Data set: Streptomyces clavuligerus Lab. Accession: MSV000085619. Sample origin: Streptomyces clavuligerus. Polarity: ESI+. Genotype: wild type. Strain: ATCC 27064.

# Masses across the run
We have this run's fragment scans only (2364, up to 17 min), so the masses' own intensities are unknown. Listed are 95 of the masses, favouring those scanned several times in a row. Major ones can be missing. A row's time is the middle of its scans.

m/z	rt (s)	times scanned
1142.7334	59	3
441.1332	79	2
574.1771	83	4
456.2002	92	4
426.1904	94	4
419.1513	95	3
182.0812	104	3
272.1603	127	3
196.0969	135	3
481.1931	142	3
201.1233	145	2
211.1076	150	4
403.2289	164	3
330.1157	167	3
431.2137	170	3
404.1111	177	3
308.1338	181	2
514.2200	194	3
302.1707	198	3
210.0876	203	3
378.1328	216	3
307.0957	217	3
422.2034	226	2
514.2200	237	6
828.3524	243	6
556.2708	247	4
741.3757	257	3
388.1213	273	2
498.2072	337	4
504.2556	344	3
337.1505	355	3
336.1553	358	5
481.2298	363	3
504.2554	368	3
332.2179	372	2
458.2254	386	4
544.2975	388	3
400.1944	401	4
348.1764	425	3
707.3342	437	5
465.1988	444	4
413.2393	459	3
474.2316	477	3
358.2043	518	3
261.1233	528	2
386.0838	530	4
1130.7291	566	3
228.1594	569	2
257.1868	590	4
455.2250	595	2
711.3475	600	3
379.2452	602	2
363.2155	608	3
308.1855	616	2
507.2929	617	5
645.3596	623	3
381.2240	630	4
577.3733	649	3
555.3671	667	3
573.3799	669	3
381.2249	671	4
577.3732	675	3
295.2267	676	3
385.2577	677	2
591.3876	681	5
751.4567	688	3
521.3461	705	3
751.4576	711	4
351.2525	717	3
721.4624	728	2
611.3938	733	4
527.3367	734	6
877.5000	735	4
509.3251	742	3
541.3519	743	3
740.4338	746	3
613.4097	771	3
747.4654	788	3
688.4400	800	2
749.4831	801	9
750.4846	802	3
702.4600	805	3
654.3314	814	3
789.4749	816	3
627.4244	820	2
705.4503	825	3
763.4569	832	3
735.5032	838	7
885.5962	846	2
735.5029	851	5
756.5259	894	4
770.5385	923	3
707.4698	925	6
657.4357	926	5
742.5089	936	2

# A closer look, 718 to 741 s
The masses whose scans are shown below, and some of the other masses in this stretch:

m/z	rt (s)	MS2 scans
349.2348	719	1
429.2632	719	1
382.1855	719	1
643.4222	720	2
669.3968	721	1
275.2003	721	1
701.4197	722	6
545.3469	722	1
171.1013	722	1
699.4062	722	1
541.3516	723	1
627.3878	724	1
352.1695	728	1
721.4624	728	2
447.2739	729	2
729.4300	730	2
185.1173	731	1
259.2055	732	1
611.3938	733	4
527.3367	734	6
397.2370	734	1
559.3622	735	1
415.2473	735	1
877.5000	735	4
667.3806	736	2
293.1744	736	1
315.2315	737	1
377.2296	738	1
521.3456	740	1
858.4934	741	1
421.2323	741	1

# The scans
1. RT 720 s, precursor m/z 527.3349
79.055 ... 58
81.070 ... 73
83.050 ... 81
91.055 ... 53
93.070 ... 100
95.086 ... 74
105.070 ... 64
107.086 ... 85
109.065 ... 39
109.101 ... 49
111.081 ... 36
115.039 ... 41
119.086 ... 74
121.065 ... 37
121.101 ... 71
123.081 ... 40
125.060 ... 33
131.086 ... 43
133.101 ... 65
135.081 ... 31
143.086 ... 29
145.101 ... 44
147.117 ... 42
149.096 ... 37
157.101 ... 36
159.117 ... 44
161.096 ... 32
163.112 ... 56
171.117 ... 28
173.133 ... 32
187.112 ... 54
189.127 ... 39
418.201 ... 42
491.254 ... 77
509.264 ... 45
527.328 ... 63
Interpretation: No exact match. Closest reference: Cucurbitacin IIb, CC(C)(O)CCC(=O)C(C)(O)C1C(O)CC2(C)C3CC=C4C(CC(O)C(O)C4(C)C)C3(C)C(=O)CC12C ([M+H-2H2O]+ 485.3262), shifted by +42.0106 (+C2H2O). Ion formula C32H47O6+. The formula is firmer than the structure.
Peak formulas, by exact mass: m/z 189.127 C13H17O+; m/z 187.112 C13H15O+; m/z 173.133 C13H17+; m/z 171.117 C13H15+; m/z 163.112 C11H15O+; m/z 161.096 C11H13O+; m/z 159.117 C12H15+; m/z 157.101 C12H13+; m/z 149.096 C10H13O+; m/z 147.117 C11H15+; m/z 145.101 C11H13+; m/z 143.086 C11H11+; m/z 135.081 C9H11O+; m/z 133.101 C10H13+; m/z 131.086 C10H11+; m/z 125.060 C7H9O2+; m/z 123.081 C8H11O+; m/z 121.101 C9H13+; m/z 121.065 C8H9O+; m/z 119.086 C9H11+; m/z 111.081 C7H11O+; m/z 109.101 C8H13+; m/z 109.065 C7H9O+; m/z 107.086 C8H11+; m/z 105.070 C8H9+; m/z 95.086 C7H11+; m/z 93.070 C7H9+; m/z 91.055 C7H7+; m/z 83.050 C5H7O+; m/z 81.070 C6H9+; m/z 79.055 C6H7+

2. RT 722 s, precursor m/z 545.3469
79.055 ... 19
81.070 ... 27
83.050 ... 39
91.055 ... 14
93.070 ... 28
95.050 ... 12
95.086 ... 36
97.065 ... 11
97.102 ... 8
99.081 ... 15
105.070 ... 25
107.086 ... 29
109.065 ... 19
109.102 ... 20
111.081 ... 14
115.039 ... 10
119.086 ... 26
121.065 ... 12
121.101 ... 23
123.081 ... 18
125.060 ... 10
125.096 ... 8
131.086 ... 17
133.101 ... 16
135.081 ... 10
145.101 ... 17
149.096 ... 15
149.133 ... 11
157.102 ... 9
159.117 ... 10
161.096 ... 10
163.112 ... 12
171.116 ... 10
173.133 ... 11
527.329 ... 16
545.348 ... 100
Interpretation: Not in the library, but it fragments like carbenoxolone (CC1(C(=O)O)CCC2(C)CCC3(C)C(=CC(=O)C4C5(C)CCC(OC(=O)CCC(=O)O)C(C)(C)C5CCC43C)C2C1) offset by -26.0157 = -C2H2. Formula C32H48O7, [M+H]+. The link is tentative.
Peak formulas, by exact mass: m/z 545.348 C32H49O7+ precursor; m/z 173.133 C13H17+; m/z 171.116 C13H15+; m/z 163.112 C11H15O+; m/z 161.096 C11H13O+; m/z 159.117 C12H15+; m/z 157.102 C12H13+; m/z 149.133 C11H17+; m/z 149.096 C10H13O+; m/z 145.101 C11H13+; m/z 135.081 C9H11O+; m/z 133.101 C10H13+; m/z 131.086 C10H11+; m/z 123.081 C8H11O+; m/z 121.101 C9H13+; m/z 121.065 C8H9O+; m/z 119.086 C9H11+; m/z 109.102 C8H13+; m/z 109.065 C7H9O+; m/z 107.086 C8H11+; m/z 105.070 C8H9+; m/z 97.102 C7H13+; m/z 97.065 C6H9O+; m/z 95.086 C7H11+; m/z 95.050 C6H7O+; m/z 93.070 C7H9+; m/z 91.055 C7H7+; m/z 83.050 C5H7O+; m/z 81.070 C6H9+; m/z 79.055 C6H7+

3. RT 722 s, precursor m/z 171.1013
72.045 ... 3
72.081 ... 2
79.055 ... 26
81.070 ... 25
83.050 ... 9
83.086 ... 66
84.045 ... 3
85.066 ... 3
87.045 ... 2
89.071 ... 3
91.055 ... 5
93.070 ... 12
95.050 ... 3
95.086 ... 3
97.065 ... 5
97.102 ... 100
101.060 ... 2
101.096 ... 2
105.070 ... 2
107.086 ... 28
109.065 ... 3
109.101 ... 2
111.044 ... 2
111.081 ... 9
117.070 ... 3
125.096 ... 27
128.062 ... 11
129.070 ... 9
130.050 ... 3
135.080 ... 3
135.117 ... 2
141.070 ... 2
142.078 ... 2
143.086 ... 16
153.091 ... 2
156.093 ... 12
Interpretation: The ion is C9H15O3+. Estimated probability 1.00.
Ranked candidates for C9H14O3 [M+H]+: 3-butyl-3-methyloxolane-2,5-dione, CCCCC1(C)CC(=O)OC1=O: 0.06; 4-butyloxane-2,6-dione, CCCCC1CC(=O)OC(=O)C1: 0.04; none of these: 0.90
Peak formulas, by exact mass: m/z 125.096 C8H13O+ (loss of CH2O2); m/z 111.081 C7H11O+ (loss of C2H4O2); m/z 107.086 C8H11+ (loss of CH2O2 + H2O); m/z 97.102 C7H13+ (loss of C2H2O3); m/z 97.065 C6H9O+ (loss of C3H6O2); m/z 93.070 C7H9+ (loss of C2H6O3); m/z 91.055 C7H7+; m/z 83.086 C6H11+ (loss of C3H4O3); m/z 83.050 C5H7O+ (loss of C4H8O2); m/z 81.070 C6H9+ (loss of C3H6O3); m/z 79.055 C6H7+ (loss of C3H8O3)

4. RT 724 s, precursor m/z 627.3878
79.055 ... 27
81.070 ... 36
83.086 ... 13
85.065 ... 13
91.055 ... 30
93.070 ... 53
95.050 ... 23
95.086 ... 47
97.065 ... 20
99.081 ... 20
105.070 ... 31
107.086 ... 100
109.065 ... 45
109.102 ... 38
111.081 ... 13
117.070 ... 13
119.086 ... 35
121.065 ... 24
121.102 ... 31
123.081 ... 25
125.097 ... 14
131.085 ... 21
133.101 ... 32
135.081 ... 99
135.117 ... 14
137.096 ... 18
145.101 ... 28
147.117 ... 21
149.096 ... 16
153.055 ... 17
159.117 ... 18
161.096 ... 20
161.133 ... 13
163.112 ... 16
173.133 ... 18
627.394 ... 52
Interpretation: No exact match. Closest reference: carbenoxolone, CC1(C(=O)O)CCC2(C)CCC3(C)C(=CC(=O)C4C5(C)CCC(OC(=O)CCC(=O)O)C(C)(C)C5CCC43C)C2C1 ([M+H]+ 571.3629), shifted by +56.0262 (+C3H4O). That gives C37H54O8 ([M+H]+). The formula is firmer than the structure.
Peak formulas, by exact mass: m/z 627.394 C37H55O8+ precursor; m/z 173.133 C13H17+; m/z 163.112 C11H15O+; m/z 161.133 C12H17+; m/z 161.096 C11H13O+; m/z 159.117 C12H15+; m/z 149.096 C10H13O+; m/z 147.117 C11H15+; m/z 145.101 C11H13+; m/z 137.096 C9H13O+; m/z 135.117 C10H15+; m/z 135.081 C9H11O+; m/z 133.101 C10H13+; m/z 131.085 C10H11+; m/z 125.097 C8H13O+; m/z 123.081 C8H11O+; m/z 121.102 C9H13+; m/z 121.065 C8H9O+; m/z 119.086 C9H11+; m/z 111.081 C7H11O+; m/z 109.102 C8H13+; m/z 109.065 C7H9O+; m/z 107.086 C8H11+; m/z 105.070 C8H9+; m/z 95.086 C7H11+; m/z 95.050 C6H7O+; m/z 93.070 C7H9+; m/z 91.055 C7H7+; m/z 83.086 C6H11+; m/z 81.070 C6H9+; m/z 79.055 C6H7+

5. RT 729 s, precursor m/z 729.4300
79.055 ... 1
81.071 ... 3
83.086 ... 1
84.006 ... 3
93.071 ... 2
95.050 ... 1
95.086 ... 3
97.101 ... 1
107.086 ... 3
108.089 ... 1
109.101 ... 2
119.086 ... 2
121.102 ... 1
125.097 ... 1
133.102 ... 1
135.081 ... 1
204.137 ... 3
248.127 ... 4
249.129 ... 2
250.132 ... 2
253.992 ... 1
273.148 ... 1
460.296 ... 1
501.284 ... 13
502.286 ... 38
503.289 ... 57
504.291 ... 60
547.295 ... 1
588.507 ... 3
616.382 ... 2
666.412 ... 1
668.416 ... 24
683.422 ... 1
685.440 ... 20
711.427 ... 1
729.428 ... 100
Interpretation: Ion formula probably C38H62N2NaO10+. Estimated probability 0.51.
Peak formulas, by exact mass: m/z 729.428 C38H62N2NaO10+ precursor; m/z 685.440 C37H62N2NaO8+ (loss of CO2); m/z 668.416 C37H59NNaO8+ (loss of CH3NO2); m/z 503.289 C28H41NO7+•; m/z 248.127 C12H19NNaO3+; m/z 204.137 C11H19NNaO+; m/z 107.086 C8H11+; m/z 95.086 C7H11+; m/z 84.006 CH3NNaO2+; m/z 81.071 C6H9+

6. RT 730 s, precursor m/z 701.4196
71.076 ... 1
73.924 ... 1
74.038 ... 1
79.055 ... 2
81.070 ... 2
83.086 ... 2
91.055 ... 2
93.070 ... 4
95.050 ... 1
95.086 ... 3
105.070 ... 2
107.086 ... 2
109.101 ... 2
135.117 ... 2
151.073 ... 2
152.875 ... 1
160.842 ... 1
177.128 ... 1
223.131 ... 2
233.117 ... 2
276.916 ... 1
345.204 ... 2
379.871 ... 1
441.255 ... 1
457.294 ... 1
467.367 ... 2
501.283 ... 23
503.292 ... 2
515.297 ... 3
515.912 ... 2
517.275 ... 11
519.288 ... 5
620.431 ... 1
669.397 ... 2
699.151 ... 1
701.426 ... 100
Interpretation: Fragments with one fitting formula: 135.117 C10H15+, 109.101 C8H13+, 107.086 C8H11+, 105.070 C8H9+, 95.050 C6H7O+, 93.070 C7H9+, 91.055 C7H7+, 83.086 C6H11+, 81.070 C6H9+. No confident formula. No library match.

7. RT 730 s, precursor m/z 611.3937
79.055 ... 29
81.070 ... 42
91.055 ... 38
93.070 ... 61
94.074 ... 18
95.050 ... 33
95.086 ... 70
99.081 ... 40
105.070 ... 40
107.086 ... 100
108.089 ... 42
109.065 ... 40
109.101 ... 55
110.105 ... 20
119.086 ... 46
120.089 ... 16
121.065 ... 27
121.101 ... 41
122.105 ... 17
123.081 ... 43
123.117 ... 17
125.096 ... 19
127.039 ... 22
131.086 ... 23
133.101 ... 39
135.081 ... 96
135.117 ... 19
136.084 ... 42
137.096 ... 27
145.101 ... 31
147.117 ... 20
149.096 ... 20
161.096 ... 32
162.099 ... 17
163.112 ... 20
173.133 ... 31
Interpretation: Ranked ion formulas (unconfirmed): C37H55O7+, score 0.74. Top candidate: [M+H]+ of C37H54O7. If C37H55O7+: peaks explained: 173.133 C13H17+, 163.112 C11H15O+, 161.096 C11H13O+, 149.096 C10H13O+, 147.117 C11H15+, 145.101 C11H13+, 137.096 C9H13O+, 135.117 C10H15+, 135.081 C9H11O+, 133.101 C10H13+, 131.086 C10H11+, 127.039 C6H7O3+, 125.096 C8H13O+, 123.117 C9H15+, 123.081 C8H11O+, 121.101 C9H13+, 121.065 C8H9O+, 119.086 C9H11+, 109.101 C8H13+, 109.065 C7H9O+, 107.086 C8H11+, 105.070 C8H9+, 99.081 C6H11O+, 95.086 C7H11+, 95.050 C6H7O+, 93.070 C7H9+, 91.055 C7H7+, 81.070 C6H9+, 79.055 C6H7+. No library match. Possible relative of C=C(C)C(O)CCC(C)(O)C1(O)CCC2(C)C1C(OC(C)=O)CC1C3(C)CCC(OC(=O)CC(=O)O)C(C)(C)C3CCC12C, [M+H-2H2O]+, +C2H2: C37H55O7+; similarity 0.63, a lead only.

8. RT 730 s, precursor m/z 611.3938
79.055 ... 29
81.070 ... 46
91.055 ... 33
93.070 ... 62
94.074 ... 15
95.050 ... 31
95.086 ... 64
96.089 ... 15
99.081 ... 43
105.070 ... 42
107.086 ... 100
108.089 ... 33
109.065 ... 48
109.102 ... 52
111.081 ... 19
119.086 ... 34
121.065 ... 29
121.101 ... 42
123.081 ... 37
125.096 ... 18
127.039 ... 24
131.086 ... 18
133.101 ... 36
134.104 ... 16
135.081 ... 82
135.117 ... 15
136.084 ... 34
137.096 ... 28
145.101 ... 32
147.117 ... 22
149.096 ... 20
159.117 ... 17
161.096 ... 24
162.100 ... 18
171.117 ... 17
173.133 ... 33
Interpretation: Ranked ion formulas (unconfirmed): C37H55O7+, score 0.76. Top candidate: [M+H]+ of C37H54O7. If C37H55O7+: fragments: 173.133 C13H17+, 171.117 C13H15+, 161.096 C11H13O+, 159.117 C12H15+, 149.096 C10H13O+, 147.117 C11H15+, 145.101 C11H13+, 137.096 C9H13O+, 135.117 C10H15+, 135.081 C9H11O+, 133.101 C10H13+, 131.086 C10H11+, 127.039 C6H7O3+, 125.096 C8H13O+, 123.081 C8H11O+, 121.101 C9H13+, 121.065 C8H9O+, 119.086 C9H11+, 111.081 C7H11O+, 109.102 C8H13+, 109.065 C7H9O+, 107.086 C8H11+, 105.070 C8H9+, 99.081 C6H11O+, 95.086 C7H11+, 95.050 C6H7O+, 93.070 C7H9+, 91.055 C7H7+, 81.070 C6H9+, 79.055 C6H7+. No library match. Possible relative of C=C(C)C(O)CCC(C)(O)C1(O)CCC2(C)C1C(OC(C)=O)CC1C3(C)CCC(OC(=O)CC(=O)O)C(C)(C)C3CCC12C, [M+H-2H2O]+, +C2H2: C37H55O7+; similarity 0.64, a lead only.

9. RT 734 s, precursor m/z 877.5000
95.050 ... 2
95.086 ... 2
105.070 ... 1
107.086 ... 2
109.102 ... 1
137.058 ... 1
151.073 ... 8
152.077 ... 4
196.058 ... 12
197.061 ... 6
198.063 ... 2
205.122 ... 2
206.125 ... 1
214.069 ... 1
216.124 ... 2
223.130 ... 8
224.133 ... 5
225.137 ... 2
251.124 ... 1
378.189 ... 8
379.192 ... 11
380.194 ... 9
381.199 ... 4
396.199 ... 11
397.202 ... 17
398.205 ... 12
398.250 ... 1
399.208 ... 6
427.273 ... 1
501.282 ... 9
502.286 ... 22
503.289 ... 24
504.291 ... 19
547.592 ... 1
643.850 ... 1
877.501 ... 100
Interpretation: Fragments with one fitting formula: 107.086 C8H11+, 105.070 C8H9+. No confident formula. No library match.

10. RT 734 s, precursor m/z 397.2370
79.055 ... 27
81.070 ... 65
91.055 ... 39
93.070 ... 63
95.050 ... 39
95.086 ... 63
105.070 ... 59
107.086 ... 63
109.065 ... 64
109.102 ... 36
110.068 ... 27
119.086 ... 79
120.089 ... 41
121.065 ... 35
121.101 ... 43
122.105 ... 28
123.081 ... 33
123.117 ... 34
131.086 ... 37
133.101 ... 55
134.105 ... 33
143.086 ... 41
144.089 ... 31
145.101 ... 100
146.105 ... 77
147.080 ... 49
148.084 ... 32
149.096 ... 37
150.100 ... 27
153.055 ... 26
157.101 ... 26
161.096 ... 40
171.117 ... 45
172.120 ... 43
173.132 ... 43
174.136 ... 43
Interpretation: The ion is C25H33O4+. This ion alone may not settle the call. Estimated probability 0.93.
Peak formulas, by exact mass: m/z 173.132 C13H17+; m/z 171.117 C13H15+; m/z 161.096 C11H13O+; m/z 157.101 C12H13+; m/z 153.055 C8H9O3+; m/z 149.096 C10H13O+; m/z 147.080 C10H11O+; m/z 145.101 C11H13+; m/z 143.086 C11H11+; m/z 133.101 C10H13+; m/z 131.086 C10H11+; m/z 123.117 C9H15+; m/z 123.081 C8H11O+; m/z 121.101 C9H13+; m/z 121.065 C8H9O+; m/z 119.086 C9H11+; m/z 109.102 C8H13+; m/z 109.065 C7H9O+; m/z 107.086 C8H11+; m/z 105.070 C8H9+; m/z 95.086 C7H11+; m/z 95.050 C6H7O+; m/z 93.070 C7H9+; m/z 91.055 C7H7+; m/z 81.070 C6H9+; m/z 79.055 C6H7+

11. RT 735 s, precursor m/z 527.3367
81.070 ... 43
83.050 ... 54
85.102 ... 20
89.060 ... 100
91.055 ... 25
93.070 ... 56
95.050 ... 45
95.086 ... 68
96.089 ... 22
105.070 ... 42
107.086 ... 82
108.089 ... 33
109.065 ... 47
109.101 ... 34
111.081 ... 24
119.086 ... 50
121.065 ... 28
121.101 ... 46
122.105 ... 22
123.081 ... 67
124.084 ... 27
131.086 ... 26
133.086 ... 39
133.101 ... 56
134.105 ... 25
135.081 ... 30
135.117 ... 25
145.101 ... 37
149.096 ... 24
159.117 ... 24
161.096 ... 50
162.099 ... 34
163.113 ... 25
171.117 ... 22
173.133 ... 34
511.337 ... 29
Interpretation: Ion formula probably C32H47O6+. This scan alone may not settle the call. Estimated probability 0.81.
Peak formulas, by exact mass: m/z 173.133 C13H17+; m/z 171.117 C13H15+; m/z 163.113 C11H15O+; m/z 161.096 C11H13O+; m/z 159.117 C12H15+; m/z 149.096 C10H13O+; m/z 145.101 C11H13+; m/z 135.117 C10H15+; m/z 135.081 C9H11O+; m/z 133.101 C10H13+; m/z 131.086 C10H11+; m/z 123.081 C8H11O+; m/z 121.101 C9H13+; m/z 121.065 C8H9O+; m/z 119.086 C9H11+; m/z 111.081 C7H11O+; m/z 109.101 C8H13+; m/z 109.065 C7H9O+; m/z 107.086 C8H11+; m/z 105.070 C8H9+; m/z 95.086 C7H11+; m/z 95.050 C6H7O+; m/z 93.070 C7H9+; m/z 91.055 C7H7+; m/z 85.102 C6H13+; m/z 83.050 C5H7O+; m/z 81.070 C6H9+

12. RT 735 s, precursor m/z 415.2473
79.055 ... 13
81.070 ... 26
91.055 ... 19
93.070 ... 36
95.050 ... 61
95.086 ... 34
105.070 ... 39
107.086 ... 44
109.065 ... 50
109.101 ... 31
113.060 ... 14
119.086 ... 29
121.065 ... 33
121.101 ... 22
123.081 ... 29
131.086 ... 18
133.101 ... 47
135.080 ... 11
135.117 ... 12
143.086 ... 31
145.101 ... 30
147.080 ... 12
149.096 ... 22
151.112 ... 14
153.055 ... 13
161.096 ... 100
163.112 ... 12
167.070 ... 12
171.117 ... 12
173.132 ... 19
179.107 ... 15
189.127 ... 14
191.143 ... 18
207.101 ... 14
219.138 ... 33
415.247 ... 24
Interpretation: Level 3: related to the [M+H]+ ion of Atranone B, COC1=C(C(C)C)C2CC=C(C)C3OC(C)(O)C4C(=O)OC(=C(C)CCC2(C)OC1=O)C34, with -O2 (-31.9898 Da). That gives C25H34O5 ([M+H]+). The scaffold is a hypothesis.
Peak formulas, by exact mass: m/z 415.247 C25H35O5+ precursor; m/z 171.117 C13H15+; m/z 163.112 C11H15O+; m/z 161.096 C11H13O+; m/z 153.055 C8H9O3+; m/z 149.096 C10H13O+; m/z 147.080 C10H11O+; m/z 145.101 C11H13+; m/z 143.086 C11H11+; m/z 135.117 C10H15+; m/z 135.080 C9H11O+; m/z 133.101 C10H13+; m/z 131.086 C10H11+; m/z 123.081 C8H11O+; m/z 121.101 C9H13+; m/z 121.065 C8H9O+; m/z 119.086 C9H11+; m/z 109.101 C8H13+; m/z 109.065 C7H9O+; m/z 107.086 C8H11+; m/z 105.070 C8H9+; m/z 95.086 C7H11+; m/z 95.050 C6H7O+; m/z 93.070 C7H9+; m/z 91.055 C7H7+; m/z 81.070 C6H9+; m/z 79.055 C6H7+

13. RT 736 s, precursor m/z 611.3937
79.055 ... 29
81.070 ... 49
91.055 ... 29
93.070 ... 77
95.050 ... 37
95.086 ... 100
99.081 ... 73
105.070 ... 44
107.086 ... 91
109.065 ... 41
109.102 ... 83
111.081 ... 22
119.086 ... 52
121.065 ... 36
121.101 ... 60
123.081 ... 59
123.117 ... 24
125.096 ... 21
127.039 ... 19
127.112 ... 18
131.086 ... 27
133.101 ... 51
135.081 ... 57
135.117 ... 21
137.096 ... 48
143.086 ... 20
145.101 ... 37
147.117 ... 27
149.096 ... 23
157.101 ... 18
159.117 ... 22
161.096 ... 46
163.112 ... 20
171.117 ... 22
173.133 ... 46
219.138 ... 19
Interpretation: Ranked ion formulas (unconfirmed): C37H55O7+, score 0.80. Top candidate: [M+H]+ of C37H54O7. If C37H55O7+: fragment formulas: 219.138 C14H19O2+, 173.133 C13H17+, 171.117 C13H15+, 163.112 C11H15O+, 161.096 C11H13O+, 159.117 C12H15+, 157.101 C12H13+, 149.096 C10H13O+, 147.117 C11H15+, 145.101 C11H13+, 143.086 C11H11+, 137.096 C9H13O+, 135.117 C10H15+, 135.081 C9H11O+, 133.101 C10H13+, 131.086 C10H11+, 127.112 C8H15O+, 127.039 C6H7O3+, 125.096 C8H13O+, 123.117 C9H15+, 123.081 C8H11O+, 121.101 C9H13+, 121.065 C8H9O+, 119.086 C9H11+, 111.081 C7H11O+, 109.102 C8H13+, 109.065 C7H9O+, 107.086 C8H11+, 105.070 C8H9+, 99.081 C6H11O+, 95.086 C7H11+, 95.050 C6H7O+, 93.070 C7H9+, 91.055 C7H7+, 81.070 C6H9+, 79.055 C6H7+. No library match.

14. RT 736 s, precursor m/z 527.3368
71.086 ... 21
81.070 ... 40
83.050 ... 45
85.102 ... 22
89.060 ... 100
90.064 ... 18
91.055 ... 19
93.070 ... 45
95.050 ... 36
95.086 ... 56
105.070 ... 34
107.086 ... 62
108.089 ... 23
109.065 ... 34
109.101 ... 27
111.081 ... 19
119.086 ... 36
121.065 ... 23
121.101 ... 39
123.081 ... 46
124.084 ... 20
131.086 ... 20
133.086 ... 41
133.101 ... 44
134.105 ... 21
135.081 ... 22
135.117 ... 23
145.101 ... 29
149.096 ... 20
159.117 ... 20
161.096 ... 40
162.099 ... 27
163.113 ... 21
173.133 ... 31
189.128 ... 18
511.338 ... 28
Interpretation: Ion formula probably C32H47O6+. This scan alone may not settle the call. Estimated probability 0.81.
Peak formulas, by exact mass: m/z 189.128 C13H17O+; m/z 173.133 C13H17+; m/z 163.113 C11H15O+; m/z 161.096 C11H13O+; m/z 159.117 C12H15+; m/z 149.096 C10H13O+; m/z 145.101 C11H13+; m/z 135.117 C10H15+; m/z 135.081 C9H11O+; m/z 133.101 C10H13+; m/z 131.086 C10H11+; m/z 123.081 C8H11O+; m/z 121.101 C9H13+; m/z 121.065 C8H9O+; m/z 119.086 C9H11+; m/z 111.081 C7H11O+; m/z 109.101 C8H13+; m/z 109.065 C7H9O+; m/z 107.086 C8H11+; m/z 105.070 C8H9+; m/z 95.086 C7H11+; m/z 95.050 C6H7O+; m/z 93.070 C7H9+; m/z 91.055 C7H7+; m/z 85.102 C6H13+; m/z 83.050 C5H7O+; m/z 81.070 C6H9+; m/z 71.086 C5H11+

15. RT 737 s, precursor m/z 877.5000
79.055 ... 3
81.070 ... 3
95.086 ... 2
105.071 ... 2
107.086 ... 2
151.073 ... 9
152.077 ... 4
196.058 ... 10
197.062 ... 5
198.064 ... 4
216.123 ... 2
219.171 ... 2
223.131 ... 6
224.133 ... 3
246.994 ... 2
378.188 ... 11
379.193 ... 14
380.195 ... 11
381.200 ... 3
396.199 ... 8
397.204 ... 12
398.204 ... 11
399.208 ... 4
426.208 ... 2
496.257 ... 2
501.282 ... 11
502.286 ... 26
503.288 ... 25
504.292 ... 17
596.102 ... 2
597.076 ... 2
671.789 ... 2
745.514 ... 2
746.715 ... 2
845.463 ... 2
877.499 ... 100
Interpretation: Fragments with one fitting formula: 107.086 C8H11+, 95.086 C7H11+, 81.070 C6H9+. No confident formula. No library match.

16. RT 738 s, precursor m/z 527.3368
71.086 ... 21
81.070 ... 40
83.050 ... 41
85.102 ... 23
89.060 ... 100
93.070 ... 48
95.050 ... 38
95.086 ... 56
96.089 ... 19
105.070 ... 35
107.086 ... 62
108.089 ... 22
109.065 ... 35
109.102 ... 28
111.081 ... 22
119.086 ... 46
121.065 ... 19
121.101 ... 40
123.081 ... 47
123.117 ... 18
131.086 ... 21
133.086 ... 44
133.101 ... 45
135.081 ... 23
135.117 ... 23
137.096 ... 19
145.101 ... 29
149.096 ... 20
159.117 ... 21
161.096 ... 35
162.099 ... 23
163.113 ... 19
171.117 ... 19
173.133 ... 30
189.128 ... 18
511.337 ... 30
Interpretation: Ion formula probably C32H47O6+. This scan alone may not settle the call. Estimated probability 0.76.
Peak formulas, by exact mass: m/z 189.128 C13H17O+; m/z 173.133 C13H17+; m/z 171.117 C13H15+; m/z 161.096 C11H13O+; m/z 159.117 C12H15+; m/z 149.096 C10H13O+; m/z 145.101 C11H13+; m/z 137.096 C9H13O+; m/z 135.117 C10H15+; m/z 135.081 C9H11O+; m/z 133.101 C10H13+; m/z 131.086 C10H11+; m/z 123.117 C9H15+; m/z 123.081 C8H11O+; m/z 121.101 C9H13+; m/z 121.065 C8H9O+; m/z 119.086 C9H11+; m/z 111.081 C7H11O+; m/z 109.102 C8H13+; m/z 109.065 C7H9O+; m/z 107.086 C8H11+; m/z 105.070 C8H9+; m/z 95.086 C7H11+; m/z 95.050 C6H7O+; m/z 93.070 C7H9+; m/z 85.102 C6H13+; m/z 83.050 C5H7O+; m/z 81.070 C6H9+; m/z 71.086 C5H11+

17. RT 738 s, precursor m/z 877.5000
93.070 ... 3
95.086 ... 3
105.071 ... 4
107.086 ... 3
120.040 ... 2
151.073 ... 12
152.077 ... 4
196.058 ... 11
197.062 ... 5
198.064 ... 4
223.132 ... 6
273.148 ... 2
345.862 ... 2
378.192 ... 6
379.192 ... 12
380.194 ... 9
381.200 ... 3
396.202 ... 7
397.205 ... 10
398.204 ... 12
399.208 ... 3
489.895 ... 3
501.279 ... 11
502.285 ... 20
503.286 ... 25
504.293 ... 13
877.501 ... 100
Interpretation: Fragments with one fitting formula: 107.086 C8H11+, 95.086 C7H11+, 93.070 C7H9+. No confident formula. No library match.

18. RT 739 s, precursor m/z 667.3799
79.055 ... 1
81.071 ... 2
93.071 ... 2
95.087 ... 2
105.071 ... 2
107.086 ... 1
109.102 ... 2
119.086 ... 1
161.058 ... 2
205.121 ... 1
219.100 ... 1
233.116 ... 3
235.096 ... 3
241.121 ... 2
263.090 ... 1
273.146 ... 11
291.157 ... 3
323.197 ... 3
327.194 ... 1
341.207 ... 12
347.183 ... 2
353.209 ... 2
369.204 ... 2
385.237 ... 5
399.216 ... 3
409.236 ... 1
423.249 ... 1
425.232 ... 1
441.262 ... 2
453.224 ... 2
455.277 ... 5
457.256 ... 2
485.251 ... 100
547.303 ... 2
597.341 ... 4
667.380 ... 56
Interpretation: C37H56NaO9+; most likely C37H56O9 as [M+Na]+. No structure assigned. Estimated probability 0.92.
Peak formulas, by exact mass: m/z 667.380 C37H56NaO9+ precursor; m/z 597.341 C33H50NaO8+ (loss of C4H6O); m/z 485.251 C26H38NaO7+; m/z 455.277 C26H40NaO5+; m/z 385.237 C24H33O4+; m/z 273.146 C15H22NaO3+

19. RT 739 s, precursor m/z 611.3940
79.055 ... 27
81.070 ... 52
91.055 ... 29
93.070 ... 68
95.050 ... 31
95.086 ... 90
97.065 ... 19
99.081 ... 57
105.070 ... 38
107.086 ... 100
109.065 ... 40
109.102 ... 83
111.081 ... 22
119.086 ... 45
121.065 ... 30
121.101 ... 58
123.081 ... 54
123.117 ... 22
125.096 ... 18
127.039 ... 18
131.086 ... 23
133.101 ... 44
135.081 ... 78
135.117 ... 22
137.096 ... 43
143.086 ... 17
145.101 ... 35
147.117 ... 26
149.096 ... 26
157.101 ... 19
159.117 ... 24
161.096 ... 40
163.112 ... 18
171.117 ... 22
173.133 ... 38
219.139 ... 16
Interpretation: Ranked ion formulas (unconfirmed): C37H55O7+, score 0.80. Top candidate: [M+H]+ of C37H54O7. If C37H55O7+: assigned product ions: 219.139 C14H19O2+, 173.133 C13H17+, 171.117 C13H15+, 163.112 C11H15O+, 161.096 C11H13O+, 159.117 C12H15+, 157.101 C12H13+, 149.096 C10H13O+, 147.117 C11H15+, 145.101 C11H13+, 143.086 C11H11+, 137.096 C9H13O+, 135.117 C10H15+, 135.081 C9H11O+, 133.101 C10H13+, 131.086 C10H11+, 127.039 C6H7O3+, 125.096 C8H13O+, 123.117 C9H15+, 123.081 C8H11O+, 121.101 C9H13+, 121.065 C8H9O+, 119.086 C9H11+, 111.081 C7H11O+, 109.102 C8H13+, 109.065 C7H9O+, 107.086 C8H11+, 105.070 C8H9+, 99.081 C6H11O+, 97.065 C6H9O+, 95.086 C7H11+, 95.050 C6H7O+, 93.070 C7H9+, 91.055 C7H7+, 81.070 C6H9+, 79.055 C6H7+. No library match.

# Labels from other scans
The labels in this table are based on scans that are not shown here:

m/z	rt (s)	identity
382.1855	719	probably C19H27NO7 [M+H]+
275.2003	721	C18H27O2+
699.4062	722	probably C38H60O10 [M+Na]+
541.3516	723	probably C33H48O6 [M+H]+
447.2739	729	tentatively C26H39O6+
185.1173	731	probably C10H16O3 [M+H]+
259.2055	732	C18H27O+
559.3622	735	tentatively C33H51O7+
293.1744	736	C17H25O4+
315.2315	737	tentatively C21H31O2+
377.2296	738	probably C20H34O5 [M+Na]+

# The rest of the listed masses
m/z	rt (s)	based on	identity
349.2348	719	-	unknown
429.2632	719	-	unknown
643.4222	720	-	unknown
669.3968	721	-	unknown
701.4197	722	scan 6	unknown
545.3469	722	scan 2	probably C32H48O7 [M+H]+
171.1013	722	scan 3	C9H15O3+
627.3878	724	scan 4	probably C37H54O8 [M+H]+
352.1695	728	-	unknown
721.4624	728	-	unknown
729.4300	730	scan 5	tentatively C38H62N2NaO10+
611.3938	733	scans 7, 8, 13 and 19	unknown
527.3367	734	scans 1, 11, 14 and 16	C32H47O6+
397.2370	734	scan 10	probably C25H33O4+
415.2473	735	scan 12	probably C25H34O5 [M+H]+
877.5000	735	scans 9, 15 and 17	unknown
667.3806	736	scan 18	probably C37H56O9 [M+Na]+
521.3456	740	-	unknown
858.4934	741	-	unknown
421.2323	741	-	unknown